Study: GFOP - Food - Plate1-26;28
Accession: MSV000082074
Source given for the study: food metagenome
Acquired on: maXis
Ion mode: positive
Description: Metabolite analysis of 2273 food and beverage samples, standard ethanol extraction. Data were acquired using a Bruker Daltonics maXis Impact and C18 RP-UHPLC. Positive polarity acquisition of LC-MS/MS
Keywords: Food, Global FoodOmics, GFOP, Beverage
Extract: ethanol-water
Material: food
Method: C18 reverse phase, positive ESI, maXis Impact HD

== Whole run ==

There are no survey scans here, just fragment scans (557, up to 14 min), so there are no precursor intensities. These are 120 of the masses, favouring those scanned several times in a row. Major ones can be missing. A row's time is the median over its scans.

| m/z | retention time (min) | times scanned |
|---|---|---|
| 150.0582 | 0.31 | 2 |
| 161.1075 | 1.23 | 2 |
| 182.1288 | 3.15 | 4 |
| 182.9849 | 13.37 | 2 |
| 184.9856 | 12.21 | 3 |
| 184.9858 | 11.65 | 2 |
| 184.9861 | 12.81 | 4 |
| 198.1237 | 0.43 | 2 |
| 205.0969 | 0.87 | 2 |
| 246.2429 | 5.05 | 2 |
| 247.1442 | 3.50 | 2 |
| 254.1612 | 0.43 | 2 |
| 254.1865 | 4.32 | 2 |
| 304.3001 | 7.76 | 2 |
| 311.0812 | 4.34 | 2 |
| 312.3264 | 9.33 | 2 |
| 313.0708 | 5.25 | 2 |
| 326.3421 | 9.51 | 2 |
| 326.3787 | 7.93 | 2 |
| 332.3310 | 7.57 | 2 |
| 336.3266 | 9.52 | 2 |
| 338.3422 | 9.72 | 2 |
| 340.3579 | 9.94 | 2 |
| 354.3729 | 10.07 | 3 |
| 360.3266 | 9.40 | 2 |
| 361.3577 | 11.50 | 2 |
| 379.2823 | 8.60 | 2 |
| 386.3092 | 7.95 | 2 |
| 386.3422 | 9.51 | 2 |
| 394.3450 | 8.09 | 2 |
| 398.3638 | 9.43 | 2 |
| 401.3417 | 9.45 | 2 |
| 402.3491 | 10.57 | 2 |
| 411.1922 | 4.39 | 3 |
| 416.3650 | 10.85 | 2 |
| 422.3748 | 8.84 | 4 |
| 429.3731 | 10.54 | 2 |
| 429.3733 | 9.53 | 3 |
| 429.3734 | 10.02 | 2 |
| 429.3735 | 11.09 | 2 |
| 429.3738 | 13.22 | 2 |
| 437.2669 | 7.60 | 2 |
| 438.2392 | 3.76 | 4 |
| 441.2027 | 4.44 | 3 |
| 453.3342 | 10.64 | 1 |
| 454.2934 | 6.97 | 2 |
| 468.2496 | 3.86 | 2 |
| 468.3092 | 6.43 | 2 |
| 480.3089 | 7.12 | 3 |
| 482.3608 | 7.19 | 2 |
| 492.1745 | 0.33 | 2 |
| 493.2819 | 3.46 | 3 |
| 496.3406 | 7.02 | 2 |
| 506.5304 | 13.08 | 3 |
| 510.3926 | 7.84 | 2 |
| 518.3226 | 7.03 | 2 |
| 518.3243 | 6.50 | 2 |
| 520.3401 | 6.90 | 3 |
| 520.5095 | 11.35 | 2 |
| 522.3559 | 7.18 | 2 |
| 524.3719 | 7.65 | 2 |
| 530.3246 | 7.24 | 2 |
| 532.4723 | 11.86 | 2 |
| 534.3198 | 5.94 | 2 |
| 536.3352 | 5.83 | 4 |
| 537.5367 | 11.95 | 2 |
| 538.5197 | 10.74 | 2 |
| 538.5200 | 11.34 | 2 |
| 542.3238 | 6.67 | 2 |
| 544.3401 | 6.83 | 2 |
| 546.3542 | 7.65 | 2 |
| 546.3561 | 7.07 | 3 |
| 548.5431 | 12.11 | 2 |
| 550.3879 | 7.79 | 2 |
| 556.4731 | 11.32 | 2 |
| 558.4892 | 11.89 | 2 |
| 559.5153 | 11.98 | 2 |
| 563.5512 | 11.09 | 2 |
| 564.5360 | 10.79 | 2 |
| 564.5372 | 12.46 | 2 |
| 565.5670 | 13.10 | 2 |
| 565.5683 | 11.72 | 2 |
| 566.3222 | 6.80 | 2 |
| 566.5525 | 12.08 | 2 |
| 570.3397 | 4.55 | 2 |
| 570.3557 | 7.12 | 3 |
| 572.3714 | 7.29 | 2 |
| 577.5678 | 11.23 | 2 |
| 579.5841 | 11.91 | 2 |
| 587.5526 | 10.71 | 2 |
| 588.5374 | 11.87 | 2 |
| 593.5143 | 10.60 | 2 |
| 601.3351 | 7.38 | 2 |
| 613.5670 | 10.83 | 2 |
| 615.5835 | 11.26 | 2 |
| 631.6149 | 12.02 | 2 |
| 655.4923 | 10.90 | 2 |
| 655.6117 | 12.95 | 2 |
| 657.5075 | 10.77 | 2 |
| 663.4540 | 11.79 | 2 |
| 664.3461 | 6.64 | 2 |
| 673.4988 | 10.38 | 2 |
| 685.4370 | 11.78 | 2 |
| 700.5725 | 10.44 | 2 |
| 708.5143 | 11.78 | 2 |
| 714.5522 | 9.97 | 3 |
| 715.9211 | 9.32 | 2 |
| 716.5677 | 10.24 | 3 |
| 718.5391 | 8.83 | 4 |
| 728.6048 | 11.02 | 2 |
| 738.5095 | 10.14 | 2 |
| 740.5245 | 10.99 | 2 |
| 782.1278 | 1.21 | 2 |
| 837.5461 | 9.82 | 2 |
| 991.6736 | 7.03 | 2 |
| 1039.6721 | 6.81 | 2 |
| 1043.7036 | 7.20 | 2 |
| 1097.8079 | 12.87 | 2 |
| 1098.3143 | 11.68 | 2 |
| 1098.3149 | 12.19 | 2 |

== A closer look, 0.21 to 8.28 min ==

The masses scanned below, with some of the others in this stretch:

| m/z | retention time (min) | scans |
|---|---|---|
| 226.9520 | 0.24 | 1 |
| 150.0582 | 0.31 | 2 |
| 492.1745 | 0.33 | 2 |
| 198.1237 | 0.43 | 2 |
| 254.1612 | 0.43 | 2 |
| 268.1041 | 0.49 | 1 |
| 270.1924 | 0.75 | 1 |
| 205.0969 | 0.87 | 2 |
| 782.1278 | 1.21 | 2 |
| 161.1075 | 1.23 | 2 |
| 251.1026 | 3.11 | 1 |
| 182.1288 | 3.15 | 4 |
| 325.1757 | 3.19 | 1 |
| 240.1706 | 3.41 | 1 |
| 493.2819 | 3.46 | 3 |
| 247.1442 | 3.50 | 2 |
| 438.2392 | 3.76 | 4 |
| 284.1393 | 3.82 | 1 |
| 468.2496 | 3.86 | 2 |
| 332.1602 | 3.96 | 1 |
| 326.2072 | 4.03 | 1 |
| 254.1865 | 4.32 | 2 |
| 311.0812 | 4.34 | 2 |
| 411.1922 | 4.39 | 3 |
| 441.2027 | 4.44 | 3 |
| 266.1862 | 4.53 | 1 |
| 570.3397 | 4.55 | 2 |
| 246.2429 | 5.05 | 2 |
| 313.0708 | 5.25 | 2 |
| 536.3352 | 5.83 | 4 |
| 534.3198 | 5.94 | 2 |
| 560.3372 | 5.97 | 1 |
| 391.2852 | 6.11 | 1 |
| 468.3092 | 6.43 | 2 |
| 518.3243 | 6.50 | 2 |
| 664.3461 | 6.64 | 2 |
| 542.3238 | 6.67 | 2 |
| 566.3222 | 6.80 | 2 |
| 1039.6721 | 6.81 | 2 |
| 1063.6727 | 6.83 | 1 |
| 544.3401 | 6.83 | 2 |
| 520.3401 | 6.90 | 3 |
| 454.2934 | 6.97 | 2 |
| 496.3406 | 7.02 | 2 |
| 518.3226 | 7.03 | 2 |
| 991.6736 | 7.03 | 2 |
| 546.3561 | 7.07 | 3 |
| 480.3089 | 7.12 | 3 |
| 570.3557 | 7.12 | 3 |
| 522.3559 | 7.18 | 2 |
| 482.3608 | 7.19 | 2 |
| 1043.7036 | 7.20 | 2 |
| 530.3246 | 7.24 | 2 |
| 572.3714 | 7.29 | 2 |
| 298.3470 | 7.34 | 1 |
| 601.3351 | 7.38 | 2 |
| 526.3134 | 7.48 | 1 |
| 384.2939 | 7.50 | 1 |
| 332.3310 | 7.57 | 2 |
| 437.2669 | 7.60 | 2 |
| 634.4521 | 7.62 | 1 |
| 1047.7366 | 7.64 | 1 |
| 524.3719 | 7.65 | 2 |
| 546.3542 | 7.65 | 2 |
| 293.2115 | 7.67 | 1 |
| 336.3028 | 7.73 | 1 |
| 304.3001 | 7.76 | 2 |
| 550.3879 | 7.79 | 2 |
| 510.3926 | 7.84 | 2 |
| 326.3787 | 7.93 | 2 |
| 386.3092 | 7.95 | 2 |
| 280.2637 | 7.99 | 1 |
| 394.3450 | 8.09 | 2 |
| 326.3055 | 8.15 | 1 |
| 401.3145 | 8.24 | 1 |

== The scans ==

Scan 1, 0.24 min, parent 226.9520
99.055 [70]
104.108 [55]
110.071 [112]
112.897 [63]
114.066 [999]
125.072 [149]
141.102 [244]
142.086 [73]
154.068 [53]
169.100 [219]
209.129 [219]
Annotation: Not annotated.

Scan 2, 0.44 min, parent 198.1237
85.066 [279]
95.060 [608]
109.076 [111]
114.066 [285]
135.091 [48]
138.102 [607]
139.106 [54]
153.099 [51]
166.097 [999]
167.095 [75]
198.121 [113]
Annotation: Precursor loses CH4O to 166.097, C2H4O2 to 138.102. Likely formula C9H15N3O2 ([M+H]+, ion C9H16N3O2+).

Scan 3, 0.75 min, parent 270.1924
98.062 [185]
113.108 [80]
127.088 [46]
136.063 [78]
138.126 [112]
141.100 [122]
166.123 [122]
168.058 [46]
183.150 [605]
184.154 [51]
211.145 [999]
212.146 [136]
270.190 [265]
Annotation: Tentatively cyclo(L-Leu-Arg), CC(C)CC1NC(=O)C(CCCNC(=N)N)NC1=O or a related isomer (C12H23N5O2, [M+H]+). Class: Carboxylic acids and derivatives. This scan alone may not settle the call.

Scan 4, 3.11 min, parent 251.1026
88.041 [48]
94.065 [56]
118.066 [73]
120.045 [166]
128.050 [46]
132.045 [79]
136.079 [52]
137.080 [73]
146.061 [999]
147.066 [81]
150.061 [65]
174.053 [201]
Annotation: Likely formula C12H14N2O4 ([M+H]+, ion C12H15N2O4+). This scan alone may not settle the call.
Chance of each structure for C12H14N2O4 [M+H]+:
- 2-(furan-2-yl)-5-(2S,3S,4-trihydroxybutyl)pyrazine, OCC(O)C(O)Cc1cnc(-c2ccco2)cn1, p=0.14
- 2-(furan-2-yl)-6-(2S,3S,4-trihydroxybutyl)pyrazine, OCC(O)C(O)Cc1cncc(-c2ccco2)n1, p=0.10
- OCC(O)C(O)C(O)c1cnc2ccccc2n1, p=0.04
- other, p=0.72

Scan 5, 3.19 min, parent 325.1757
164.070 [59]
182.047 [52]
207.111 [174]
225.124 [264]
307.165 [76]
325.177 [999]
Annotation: Precursor loses H2O to 307.165. Ion formula probably C16H25N2O5+.
Chance of each structure for C16H24N2O5 [M+H]+:
- CC(C)(C)OC(=O)NC(CO)CNC(=O)OCc1ccccc1, p=0.22
- Z-DAP(BOC)-OL, CC(C)(C)OC(=O)NCC(CO)NC(=O)OCc1ccccc1, p=0.07
- other, p=0.71

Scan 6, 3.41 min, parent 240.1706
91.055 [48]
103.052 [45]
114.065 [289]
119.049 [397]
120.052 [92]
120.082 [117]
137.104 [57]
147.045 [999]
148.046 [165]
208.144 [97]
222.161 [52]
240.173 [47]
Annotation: Ion formula probably C12H22N3O2+. This spectrum alone may not be enough to confirm it. Much of the strong signal is not assigned to this ion.

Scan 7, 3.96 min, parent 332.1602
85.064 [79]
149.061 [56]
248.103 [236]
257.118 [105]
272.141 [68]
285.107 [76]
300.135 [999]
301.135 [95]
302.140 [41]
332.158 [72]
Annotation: Ion formula probably C17H22N3O4+.

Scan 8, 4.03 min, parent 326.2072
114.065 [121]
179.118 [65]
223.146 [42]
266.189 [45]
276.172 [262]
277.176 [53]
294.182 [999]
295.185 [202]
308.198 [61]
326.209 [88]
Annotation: Ion formula probably C16H28N3O4+.

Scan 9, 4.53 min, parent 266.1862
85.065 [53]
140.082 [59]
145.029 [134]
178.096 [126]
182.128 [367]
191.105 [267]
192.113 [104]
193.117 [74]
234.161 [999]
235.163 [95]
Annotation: Precursor loses CH4O to 234.161. Fragments with one fitting formula: 85.065 C5H9O+.

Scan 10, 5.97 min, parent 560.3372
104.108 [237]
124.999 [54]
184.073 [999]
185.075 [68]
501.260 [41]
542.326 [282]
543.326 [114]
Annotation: Precursor loses H2O to 542.326. Likely formula C28H50NO8P ([M+H]+, ion C28H51NO8P+).

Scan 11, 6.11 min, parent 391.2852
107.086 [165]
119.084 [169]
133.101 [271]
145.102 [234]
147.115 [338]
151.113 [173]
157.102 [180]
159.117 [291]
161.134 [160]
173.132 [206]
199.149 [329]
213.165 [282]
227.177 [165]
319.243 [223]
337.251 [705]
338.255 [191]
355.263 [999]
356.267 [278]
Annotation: Precursor loses 2 H2O to 355.263. Likely formula C24H38O4 ([M+H]+, ion C24H39O4+). Class: Steroids and steroid derivatives. This scan alone may not settle the call.
Chance of each structure:
- CC(CCC(=O)O)C1CCC2C3CC(=O)C4CC(O)CCC4(C)C3CCC12C as [M+H]+, p=0.14
- 3beta,7beta-Dihydroxychol-5-en-24-oic Acid, CC(CCC(=O)O)C1CCC2C3C(O)C=C4CC(O)CCC4(C)C3CCC12C as [M+H]+, p=0.06
- Muricholic acid, CC(CCC(=O)O)C1CCC2C3C(O)C(O)C4CC(O)CCC4(C)C3CCC12C as [M+H-H2O]+, p=0.04
- 12alpha-hydroxy-3-oxo-5beta-cholan-24-oate, CC(CCC(=O)O)C1CCC2C3CCC4CC(=O)CCC4(C)C3CC(O)C12C as [M+H]+, p=0.03
- other, p=0.73

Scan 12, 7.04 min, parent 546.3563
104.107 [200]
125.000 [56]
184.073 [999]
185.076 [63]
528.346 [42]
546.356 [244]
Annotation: Probably LPC 20:3, C28H52NO7P, as [M+H]+.

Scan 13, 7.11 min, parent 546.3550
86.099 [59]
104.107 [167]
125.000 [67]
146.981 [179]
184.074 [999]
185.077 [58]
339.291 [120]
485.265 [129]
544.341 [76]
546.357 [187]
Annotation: Probably LPC 20:3, C28H52NO7P, as [M+H]+.

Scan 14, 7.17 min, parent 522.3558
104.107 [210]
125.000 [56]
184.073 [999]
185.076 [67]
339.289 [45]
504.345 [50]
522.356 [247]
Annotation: Fragments are those of a lysophosphatidylcholine. Mass fits LPC 18:1, C26H52NO7P, as [M+H]+.

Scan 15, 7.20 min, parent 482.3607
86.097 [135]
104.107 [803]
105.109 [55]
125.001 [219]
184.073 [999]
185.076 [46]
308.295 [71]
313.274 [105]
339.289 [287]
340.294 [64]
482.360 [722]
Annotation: Probably LPC O-16:0, C24H52NO6P, as [M+H]+.

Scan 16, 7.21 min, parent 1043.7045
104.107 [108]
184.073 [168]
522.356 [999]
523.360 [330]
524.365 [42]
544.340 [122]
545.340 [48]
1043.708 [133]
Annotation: Appears at about the same time as scan 14, and the two masses fit one molecule, C26H52NO7P, as [M+H]+ there and [2M+H]+ here. So this ion is probably C52H105N2O14P2+.

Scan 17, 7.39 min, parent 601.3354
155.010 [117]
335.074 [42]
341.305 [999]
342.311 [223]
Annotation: Probably LPI 18:0, C27H53O12P, as [M+H]+.

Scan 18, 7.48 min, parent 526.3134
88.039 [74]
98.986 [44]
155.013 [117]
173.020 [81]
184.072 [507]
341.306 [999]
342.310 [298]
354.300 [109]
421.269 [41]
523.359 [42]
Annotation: A weak lead: LPS 18:0, C24H48NO9P, [M+H]+.

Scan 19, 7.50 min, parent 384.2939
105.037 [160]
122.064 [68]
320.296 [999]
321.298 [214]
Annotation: Ion formula probably C22H42NO2S+.

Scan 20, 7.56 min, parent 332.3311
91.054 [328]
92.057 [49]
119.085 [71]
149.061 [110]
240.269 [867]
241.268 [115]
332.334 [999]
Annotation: Fragments with one fitting formula: 91.054 C7H7+. Possible markers: 91.054 (benzyl or tropylium). Formula candidates: C23H42N+, score 0.72.

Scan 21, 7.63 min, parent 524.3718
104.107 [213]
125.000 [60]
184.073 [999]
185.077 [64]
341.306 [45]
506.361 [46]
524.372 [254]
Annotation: Fragments are those of a lysophosphatidylcholine. Mass fits LPC 18:0, C26H54NO7P, as [M+H]+.

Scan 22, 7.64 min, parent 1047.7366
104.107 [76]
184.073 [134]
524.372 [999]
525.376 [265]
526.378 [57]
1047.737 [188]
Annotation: Comes out with scan 21, and the two masses fit one molecule, C26H54NO7P, as [M+H]+ there and [2M+H]+ here. So this ion is probably C52H109N2O14P2+.

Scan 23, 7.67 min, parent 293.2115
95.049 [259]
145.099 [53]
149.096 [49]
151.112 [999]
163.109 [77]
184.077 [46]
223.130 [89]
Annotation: Ion formula probably C18H29O3+.
Chance of each structure for C18H28O3 [M+H]+:
- Mueggelone, CCC=CCC1OC1C=CC1CCCCCCCC(=O)O1, p=0.16
- 12,13(S)-EOTrE, CCC=CCC1OC1=CC=CCCCCCCCC(=O)O, p=0.05
- other, p=0.79

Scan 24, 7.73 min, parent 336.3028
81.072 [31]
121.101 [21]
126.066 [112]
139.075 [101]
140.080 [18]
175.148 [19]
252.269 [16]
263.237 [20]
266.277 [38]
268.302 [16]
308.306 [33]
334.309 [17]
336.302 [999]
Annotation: Ion formula probably C20H38N3O+. This scan alone may not settle the call.

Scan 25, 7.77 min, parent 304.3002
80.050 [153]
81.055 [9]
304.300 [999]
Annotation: [M]+ of C21H38N: Cetylpyridinium, CCCCCCCCCCCCCCCC[n+]1ccccc1, or an isomer much like it. Class: Pyridines and derivatives.

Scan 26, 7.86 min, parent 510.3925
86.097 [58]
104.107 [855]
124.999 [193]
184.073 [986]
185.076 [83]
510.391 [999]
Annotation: Probably LPC O-18:0, C26H56NO6P, as [M+H]+.

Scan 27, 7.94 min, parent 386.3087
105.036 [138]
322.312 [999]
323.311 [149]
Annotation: Ion formula probably C22H44NO2S+.

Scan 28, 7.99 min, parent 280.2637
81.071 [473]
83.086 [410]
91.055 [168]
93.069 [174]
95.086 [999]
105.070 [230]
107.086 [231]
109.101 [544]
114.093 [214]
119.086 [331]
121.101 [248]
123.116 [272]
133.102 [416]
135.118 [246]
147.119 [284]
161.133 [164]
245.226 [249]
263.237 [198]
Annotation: Precursor loses NH3 to 263.237, H2O + NH3 to 245.226. A weak lead: FA 18:2 amide, C18H33NO, [M+H]+.

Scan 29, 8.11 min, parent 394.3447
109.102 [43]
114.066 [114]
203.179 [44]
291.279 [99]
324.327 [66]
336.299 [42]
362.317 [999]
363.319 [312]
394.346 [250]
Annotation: Precursor loses CH4O to 362.317. Fragments with one fitting formula: 114.066 C4H8N3O+.

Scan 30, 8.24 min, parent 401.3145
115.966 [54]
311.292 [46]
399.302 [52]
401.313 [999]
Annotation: Ion formula probably C23H42N2NaO2+. Another ion of the same compound would help confirm this.

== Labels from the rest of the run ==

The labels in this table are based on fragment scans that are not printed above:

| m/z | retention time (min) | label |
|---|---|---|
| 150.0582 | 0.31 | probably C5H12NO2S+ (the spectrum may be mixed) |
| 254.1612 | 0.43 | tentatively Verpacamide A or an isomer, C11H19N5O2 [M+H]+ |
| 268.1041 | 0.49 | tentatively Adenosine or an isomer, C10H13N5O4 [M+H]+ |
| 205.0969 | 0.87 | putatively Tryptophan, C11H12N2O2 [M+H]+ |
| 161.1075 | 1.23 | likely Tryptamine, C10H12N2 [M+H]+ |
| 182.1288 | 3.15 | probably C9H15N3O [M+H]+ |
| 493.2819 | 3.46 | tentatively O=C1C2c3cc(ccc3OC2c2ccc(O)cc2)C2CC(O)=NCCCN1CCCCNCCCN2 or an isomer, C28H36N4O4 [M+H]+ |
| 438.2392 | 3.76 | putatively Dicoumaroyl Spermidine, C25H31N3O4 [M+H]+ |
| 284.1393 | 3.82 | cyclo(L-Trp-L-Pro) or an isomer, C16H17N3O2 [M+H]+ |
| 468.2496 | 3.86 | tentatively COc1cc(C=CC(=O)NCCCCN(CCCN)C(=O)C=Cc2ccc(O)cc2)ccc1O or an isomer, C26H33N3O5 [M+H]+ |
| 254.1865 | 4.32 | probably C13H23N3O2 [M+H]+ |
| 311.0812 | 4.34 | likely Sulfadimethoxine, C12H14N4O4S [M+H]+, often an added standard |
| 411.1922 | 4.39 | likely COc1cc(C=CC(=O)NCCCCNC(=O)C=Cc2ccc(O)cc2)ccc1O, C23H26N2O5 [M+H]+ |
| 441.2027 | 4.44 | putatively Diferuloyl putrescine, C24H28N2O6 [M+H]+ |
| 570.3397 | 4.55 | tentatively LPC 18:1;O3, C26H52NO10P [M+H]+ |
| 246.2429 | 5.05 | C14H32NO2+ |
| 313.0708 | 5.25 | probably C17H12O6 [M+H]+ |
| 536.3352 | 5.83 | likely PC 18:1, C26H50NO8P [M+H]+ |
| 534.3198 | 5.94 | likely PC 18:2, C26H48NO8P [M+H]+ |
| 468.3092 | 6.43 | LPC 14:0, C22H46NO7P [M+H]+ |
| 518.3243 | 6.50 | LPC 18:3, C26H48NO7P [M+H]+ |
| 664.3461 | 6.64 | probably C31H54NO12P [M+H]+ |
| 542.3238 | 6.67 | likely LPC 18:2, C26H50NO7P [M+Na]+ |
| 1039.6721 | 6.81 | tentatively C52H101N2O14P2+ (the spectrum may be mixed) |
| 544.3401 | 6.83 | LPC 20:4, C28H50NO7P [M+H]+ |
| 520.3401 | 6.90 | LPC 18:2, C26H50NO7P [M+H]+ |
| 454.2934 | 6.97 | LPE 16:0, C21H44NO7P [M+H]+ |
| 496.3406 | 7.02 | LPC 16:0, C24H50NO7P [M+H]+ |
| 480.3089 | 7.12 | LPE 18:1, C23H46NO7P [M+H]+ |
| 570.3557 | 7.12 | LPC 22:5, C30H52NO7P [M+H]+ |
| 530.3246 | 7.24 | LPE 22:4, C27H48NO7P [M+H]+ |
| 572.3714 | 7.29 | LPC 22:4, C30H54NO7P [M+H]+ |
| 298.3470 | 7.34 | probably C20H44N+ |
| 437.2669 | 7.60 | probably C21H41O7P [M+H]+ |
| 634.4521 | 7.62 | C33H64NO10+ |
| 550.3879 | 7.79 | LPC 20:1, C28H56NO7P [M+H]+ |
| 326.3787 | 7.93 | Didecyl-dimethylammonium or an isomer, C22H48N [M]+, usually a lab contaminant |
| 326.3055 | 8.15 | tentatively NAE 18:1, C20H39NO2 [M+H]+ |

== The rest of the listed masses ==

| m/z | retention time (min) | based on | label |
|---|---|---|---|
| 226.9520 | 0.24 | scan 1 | unknown |
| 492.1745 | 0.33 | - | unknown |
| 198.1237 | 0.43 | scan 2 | probably C9H15N3O2 [M+H]+ |
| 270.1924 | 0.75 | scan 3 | tentatively cyclo(L-Leu-Arg) or an isomer, C12H23N5O2 [M+H]+ |
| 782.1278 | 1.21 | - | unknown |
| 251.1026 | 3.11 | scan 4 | probably C12H14N2O4 [M+H]+ |
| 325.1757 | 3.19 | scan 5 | tentatively C16H25N2O5+ |
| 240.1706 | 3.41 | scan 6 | tentatively C12H22N3O2+ (the spectrum may be mixed) |
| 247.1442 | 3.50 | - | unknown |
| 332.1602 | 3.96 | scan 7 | tentatively C17H22N3O4+ |
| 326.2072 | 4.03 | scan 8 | tentatively C16H28N3O4+ |
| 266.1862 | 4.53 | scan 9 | unknown |
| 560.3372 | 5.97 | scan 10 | probably C28H50NO8P [M+H]+ |
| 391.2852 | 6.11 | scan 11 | probably C24H38O4 [M+H]+ |
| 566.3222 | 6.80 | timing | probably [M+Na]+ of the molecule that gives 544.3401 (LPC 20:4) |
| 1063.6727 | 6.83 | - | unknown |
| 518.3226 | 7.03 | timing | probably [M+Na]+ of the molecule that gives 496.3406 (LPC 16:0) |
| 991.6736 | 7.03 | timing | probably [2M+H]+ of the molecule that gives 496.3406 (LPC 16:0) |
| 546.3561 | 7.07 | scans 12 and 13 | likely LPC 20:3, C28H52NO7P [M+H]+ |
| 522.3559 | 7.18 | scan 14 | LPC 18:1, C26H52NO7P [M+H]+ |
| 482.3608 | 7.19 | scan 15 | likely LPC O-16:0, C24H52NO6P [M+H]+ |
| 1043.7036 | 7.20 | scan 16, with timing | probably [2M+H]+ of the molecule that gives 522.3559 (LPC 18:1) |
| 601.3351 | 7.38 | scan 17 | likely LPI 18:0, C27H53O12P [M+H]+ |
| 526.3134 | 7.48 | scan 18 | tentatively LPS 18:0, C24H48NO9P [M+H]+ |
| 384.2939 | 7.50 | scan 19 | tentatively C22H42NO2S+ |
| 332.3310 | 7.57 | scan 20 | unknown |
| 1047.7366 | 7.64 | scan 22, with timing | probably [2M+H]+ of the molecule that gives 524.3719 (LPC 18:0) |
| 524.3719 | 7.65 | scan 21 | LPC 18:0, C26H54NO7P [M+H]+ |
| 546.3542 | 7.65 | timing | probably [M+Na]+ of the molecule that gives 524.3719 (LPC 18:0) |
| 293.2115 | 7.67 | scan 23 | tentatively C18H29O3+ |
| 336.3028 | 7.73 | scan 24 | tentatively C20H38N3O+ |
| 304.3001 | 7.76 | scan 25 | Cetylpyridinium or an isomer, C21H38N [M]+, usually a lab contaminant |
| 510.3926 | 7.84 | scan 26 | likely LPC O-18:0, C26H56NO6P [M+H]+ |
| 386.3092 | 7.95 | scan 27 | tentatively C22H44NO2S+ |
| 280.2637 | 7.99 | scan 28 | tentatively FA 18:2 amide, C18H33NO [M+H]+ |
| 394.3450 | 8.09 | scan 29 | unknown |
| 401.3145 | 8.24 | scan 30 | tentatively C23H42N2NaO2+ |

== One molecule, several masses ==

- At 6.83 min, 2 masses probably come from one molecule, LPC 20:4 (C28H50NO7P): 544.3401 [M+H]+ and 566.3222 [M+Na]+.
- At 7.02 min, 3 masses probably come from one molecule, LPC 16:0 (C24H50NO7P): 496.3406 [M+H]+, 518.3226 [M+Na]+ and 991.6736 [2M+H]+.
- At 7.18 min, 2 masses probably come from one molecule, LPC 18:1 (C26H52NO7P): 522.3559 [M+H]+ and 1043.7036 [2M+H]+.
- At 7.65 min, 3 masses probably come from one molecule, LPC 18:0 (C26H54NO7P): 524.3719 [M+H]+, 546.3542 [M+Na]+ and 1047.7366 [2M+H]+.